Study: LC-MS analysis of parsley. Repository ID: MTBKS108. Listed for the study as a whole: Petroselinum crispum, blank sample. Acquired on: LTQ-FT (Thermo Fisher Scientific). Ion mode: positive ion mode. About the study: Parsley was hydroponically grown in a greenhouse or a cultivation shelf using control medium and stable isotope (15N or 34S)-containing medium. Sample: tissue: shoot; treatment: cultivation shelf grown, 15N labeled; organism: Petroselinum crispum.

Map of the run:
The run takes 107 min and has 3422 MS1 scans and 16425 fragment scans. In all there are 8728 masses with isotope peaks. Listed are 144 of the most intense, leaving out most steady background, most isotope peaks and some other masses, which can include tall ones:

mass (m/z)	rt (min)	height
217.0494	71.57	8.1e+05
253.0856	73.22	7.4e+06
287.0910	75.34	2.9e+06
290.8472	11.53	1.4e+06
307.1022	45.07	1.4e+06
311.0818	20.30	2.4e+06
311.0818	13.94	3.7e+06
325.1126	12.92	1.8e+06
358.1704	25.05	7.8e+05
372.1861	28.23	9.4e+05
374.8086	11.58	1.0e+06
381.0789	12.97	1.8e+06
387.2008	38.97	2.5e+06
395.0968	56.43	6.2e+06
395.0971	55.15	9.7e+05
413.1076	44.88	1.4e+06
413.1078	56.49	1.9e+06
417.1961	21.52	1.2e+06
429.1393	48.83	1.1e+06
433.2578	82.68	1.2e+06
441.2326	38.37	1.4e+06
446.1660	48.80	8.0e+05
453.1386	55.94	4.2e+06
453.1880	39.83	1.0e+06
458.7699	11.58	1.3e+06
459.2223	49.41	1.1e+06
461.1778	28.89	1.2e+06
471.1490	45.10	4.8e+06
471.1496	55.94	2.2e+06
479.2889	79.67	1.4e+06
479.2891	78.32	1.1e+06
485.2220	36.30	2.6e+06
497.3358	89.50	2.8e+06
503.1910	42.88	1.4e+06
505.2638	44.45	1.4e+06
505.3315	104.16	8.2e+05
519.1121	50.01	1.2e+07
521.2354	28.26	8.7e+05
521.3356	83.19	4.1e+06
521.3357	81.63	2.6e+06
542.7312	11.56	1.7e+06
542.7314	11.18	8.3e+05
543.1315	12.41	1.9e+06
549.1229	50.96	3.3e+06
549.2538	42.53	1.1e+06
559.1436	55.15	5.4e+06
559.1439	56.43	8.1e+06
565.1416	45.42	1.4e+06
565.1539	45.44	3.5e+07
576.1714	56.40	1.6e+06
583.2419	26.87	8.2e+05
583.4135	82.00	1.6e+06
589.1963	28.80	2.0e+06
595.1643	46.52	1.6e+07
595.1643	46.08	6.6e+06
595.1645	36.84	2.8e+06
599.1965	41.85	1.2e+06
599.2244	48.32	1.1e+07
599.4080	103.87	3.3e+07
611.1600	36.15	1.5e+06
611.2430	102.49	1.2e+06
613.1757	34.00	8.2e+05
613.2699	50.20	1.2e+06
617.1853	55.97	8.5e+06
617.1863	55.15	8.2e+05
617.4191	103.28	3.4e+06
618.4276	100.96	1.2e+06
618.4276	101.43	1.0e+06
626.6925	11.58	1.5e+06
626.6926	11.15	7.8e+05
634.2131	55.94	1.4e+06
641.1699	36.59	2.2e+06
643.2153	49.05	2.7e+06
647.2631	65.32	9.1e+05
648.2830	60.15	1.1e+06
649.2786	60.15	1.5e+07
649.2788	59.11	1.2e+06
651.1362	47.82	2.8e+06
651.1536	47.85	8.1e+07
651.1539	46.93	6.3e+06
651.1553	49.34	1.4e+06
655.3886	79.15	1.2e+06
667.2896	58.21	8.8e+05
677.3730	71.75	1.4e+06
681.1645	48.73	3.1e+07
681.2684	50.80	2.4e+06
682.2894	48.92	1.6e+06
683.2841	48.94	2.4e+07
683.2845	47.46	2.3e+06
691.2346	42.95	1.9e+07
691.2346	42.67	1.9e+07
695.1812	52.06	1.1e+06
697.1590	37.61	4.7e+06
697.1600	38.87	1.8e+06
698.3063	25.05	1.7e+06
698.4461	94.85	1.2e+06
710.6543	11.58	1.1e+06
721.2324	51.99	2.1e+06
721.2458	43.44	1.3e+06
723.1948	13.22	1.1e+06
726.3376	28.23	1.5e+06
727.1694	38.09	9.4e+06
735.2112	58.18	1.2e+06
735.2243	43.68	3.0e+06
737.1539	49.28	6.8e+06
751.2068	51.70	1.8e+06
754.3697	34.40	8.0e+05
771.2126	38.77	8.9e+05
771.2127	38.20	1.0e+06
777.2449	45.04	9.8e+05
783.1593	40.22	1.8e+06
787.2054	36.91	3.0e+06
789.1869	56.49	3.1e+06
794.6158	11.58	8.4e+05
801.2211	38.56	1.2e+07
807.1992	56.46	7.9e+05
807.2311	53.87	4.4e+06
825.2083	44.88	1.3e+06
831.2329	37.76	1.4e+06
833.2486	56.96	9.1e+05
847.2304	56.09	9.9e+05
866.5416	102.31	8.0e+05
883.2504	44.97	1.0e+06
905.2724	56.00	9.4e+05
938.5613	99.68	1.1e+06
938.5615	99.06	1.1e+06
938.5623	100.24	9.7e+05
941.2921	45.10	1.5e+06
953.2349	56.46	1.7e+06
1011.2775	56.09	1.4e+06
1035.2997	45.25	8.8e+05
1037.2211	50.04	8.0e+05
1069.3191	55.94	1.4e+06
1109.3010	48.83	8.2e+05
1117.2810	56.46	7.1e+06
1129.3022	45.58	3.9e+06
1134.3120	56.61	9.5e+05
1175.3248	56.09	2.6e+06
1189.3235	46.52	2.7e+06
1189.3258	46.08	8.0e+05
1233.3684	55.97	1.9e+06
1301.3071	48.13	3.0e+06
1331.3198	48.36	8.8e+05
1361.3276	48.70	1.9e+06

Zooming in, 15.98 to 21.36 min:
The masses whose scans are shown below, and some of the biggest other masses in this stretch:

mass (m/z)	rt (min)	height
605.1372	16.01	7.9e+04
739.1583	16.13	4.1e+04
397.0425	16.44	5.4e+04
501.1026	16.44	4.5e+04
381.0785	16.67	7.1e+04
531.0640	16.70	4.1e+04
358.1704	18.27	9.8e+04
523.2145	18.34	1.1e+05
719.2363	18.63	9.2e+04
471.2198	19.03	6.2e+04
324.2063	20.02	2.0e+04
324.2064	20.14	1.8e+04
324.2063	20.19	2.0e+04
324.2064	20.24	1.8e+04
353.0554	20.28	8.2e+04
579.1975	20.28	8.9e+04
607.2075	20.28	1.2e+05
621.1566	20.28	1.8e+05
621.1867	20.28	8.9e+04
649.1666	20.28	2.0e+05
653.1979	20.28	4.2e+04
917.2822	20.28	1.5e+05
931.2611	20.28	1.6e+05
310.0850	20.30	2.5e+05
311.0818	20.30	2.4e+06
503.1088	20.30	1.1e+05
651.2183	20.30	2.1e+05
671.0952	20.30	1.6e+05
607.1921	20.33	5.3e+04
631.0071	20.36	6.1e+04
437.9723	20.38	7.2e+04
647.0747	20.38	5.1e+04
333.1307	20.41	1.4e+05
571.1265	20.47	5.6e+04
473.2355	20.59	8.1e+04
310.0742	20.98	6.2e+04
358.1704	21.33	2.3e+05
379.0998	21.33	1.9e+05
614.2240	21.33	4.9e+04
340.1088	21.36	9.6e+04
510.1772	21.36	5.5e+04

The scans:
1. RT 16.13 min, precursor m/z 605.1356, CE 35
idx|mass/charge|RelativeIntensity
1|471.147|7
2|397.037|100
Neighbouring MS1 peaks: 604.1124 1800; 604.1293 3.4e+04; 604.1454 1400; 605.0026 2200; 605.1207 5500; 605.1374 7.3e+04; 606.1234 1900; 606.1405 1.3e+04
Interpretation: Formula candidates: C16H35N2O18P2+ 0.16. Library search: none.

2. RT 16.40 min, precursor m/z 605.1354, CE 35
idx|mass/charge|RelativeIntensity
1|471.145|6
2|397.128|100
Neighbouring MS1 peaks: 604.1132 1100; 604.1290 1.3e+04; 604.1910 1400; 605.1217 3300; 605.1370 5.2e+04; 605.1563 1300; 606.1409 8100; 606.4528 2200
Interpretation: Formula candidates: C16H35N2O18P2+ 0.17. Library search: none.

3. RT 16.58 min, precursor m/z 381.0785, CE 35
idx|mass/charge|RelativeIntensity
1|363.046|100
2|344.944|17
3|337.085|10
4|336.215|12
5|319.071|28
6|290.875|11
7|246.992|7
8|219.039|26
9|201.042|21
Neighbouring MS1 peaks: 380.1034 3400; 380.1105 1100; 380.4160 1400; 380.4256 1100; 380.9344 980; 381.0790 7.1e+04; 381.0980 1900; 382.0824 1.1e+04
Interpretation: Formula candidates: C13H23N2O5P2S+ 0.28. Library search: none.

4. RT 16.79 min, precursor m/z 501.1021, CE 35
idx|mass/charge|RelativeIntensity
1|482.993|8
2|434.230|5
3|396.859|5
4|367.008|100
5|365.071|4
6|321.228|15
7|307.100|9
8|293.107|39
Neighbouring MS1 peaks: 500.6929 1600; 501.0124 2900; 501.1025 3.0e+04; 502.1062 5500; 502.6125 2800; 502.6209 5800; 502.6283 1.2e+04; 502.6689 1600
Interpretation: Formula candidates: C18H22N4O11P+ 0.57. The first would be C18H21N4O11P as [M+H]+. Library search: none.

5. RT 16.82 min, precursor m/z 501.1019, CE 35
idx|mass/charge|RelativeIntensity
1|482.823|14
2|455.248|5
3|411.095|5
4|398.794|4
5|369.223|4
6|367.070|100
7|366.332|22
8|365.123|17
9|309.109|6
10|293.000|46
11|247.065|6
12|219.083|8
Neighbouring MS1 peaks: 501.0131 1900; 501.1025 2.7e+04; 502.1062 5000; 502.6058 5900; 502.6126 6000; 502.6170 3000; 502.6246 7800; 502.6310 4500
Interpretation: Formula candidates: C18H22N4O11P+ 0.14. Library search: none.

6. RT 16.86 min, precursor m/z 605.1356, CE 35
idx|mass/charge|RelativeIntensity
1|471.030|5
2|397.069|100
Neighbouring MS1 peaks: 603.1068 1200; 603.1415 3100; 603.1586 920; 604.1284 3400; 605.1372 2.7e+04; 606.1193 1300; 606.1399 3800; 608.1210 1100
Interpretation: Formula candidates: C21H31N2NaO15P+ 0.09. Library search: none.

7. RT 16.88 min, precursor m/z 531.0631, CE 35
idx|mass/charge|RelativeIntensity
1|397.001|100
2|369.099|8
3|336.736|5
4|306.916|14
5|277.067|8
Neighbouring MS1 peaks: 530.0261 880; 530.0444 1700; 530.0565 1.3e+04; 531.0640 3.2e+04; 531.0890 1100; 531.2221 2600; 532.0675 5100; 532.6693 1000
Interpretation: Formula: undetermined. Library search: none.

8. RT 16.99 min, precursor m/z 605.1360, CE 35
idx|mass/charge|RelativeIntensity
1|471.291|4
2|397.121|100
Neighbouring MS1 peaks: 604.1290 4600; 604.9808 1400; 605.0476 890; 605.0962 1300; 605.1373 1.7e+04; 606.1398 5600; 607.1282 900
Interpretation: Formula candidates: C24H29O18+ 0.40. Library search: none.

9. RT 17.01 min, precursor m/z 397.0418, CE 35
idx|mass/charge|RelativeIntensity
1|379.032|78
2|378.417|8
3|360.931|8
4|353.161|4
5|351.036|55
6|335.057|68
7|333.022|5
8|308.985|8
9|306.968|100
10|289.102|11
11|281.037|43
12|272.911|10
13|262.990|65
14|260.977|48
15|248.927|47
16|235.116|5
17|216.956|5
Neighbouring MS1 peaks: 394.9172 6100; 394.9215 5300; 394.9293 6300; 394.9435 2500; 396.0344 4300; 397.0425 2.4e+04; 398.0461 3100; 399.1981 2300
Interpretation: Neutral losses: H2O to 379.032, CH2O2 to 351.036. Formula: undetermined. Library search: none.

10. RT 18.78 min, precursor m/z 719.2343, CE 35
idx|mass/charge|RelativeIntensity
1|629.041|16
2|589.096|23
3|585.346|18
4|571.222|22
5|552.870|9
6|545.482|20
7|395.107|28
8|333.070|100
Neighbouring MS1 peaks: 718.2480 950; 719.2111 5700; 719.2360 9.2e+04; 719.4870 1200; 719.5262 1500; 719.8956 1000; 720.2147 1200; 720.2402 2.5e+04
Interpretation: Formula candidates: C33H44NaO14S+ 0.27. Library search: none.

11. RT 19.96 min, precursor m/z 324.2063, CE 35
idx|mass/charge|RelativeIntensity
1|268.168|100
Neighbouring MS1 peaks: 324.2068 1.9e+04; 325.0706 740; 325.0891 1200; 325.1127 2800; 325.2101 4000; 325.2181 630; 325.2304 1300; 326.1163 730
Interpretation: Tentative composition C20H26N3O+. This scan alone may not settle the call.

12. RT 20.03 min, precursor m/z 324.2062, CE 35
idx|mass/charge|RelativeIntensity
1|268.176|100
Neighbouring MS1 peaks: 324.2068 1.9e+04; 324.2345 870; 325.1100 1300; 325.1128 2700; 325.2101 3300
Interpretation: Tentative composition C20H26N3O+. This scan alone may not settle the call. Much of the strong signal is not assigned to this ion.

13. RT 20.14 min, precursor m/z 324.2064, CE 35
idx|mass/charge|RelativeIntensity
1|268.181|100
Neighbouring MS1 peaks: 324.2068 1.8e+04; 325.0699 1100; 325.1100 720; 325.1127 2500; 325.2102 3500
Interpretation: Tentative composition C20H26N3O+. This scan alone may not settle the call. Confidence 0.88.
Peak formulas, by exact mass: 268.181 C17H22N3+ loss of C3H4O

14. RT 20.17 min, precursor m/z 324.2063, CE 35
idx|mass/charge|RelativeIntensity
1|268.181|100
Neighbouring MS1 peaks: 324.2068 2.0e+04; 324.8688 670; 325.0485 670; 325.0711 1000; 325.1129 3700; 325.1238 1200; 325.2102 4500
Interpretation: Tentative composition C20H26N3O+. This scan alone may not settle the call. Confidence 0.88.
Peak formulas, by exact mass: 268.181 C17H22N3+ loss of C3H4O

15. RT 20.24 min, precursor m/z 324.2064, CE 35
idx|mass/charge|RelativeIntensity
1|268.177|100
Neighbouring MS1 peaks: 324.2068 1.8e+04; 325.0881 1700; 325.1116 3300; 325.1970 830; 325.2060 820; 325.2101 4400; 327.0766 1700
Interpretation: Tentative composition C20H26N3O+. This scan alone may not settle the call. Much of the strong signal is not assigned to this ion.

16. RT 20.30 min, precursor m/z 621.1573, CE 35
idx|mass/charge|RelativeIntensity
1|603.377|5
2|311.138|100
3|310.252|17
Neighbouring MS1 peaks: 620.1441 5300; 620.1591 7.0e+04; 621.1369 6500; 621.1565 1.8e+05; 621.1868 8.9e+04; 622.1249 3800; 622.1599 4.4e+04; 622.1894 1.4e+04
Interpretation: Formula candidates: C28H33N2O10S2+ 0.34. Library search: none.

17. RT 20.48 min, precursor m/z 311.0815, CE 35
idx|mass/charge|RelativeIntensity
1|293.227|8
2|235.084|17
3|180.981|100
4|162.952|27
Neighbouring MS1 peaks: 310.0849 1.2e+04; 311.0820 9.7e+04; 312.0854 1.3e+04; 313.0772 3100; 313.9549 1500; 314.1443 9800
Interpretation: Formula candidates: C12H15N4O4S+ 0.08. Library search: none.

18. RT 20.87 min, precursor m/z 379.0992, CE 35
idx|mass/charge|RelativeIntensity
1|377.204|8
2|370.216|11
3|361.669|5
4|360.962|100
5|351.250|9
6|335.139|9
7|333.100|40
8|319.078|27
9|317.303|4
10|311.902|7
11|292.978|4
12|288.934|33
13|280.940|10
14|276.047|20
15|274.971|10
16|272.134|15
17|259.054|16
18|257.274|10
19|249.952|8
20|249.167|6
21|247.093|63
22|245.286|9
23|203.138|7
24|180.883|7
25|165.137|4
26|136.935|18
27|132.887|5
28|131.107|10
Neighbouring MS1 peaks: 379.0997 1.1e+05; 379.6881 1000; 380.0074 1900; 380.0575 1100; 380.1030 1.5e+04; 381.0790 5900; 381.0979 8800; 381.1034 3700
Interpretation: Neutral losses: C2H4O2 to 319.078. Small ions: 131.107 C7H15O2+. Formula: undetermined. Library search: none.

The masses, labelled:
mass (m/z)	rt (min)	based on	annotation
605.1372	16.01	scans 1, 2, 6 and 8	unassigned
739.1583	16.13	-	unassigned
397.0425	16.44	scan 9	unassigned
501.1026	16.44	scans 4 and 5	unassigned
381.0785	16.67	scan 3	unassigned
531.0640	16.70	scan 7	unassigned
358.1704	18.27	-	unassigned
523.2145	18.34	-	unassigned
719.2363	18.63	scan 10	unassigned
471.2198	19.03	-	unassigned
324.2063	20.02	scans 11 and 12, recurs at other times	tentatively C20H26N3O+ (perhaps background, or a peak's tail)
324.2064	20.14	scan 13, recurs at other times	tentatively C20H26N3O+ (perhaps background, or a peak's tail)
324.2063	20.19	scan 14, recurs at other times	tentatively C20H26N3O+ (perhaps background, or a peak's tail)
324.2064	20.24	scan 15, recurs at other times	tentatively C20H26N3O+ (the spectrum may be mixed) (perhaps background, or a peak's tail)
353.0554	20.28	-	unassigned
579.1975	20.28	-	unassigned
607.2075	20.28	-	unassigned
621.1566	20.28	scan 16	unassigned
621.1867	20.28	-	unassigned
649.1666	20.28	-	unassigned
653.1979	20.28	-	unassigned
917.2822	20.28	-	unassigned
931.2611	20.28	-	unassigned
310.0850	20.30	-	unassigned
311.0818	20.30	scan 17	unassigned
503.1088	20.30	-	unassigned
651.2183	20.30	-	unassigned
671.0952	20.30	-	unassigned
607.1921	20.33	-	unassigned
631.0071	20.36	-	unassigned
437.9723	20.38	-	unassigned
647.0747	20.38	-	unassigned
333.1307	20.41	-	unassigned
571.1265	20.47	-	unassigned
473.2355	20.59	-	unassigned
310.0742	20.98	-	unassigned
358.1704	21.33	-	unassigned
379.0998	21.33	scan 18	unassigned
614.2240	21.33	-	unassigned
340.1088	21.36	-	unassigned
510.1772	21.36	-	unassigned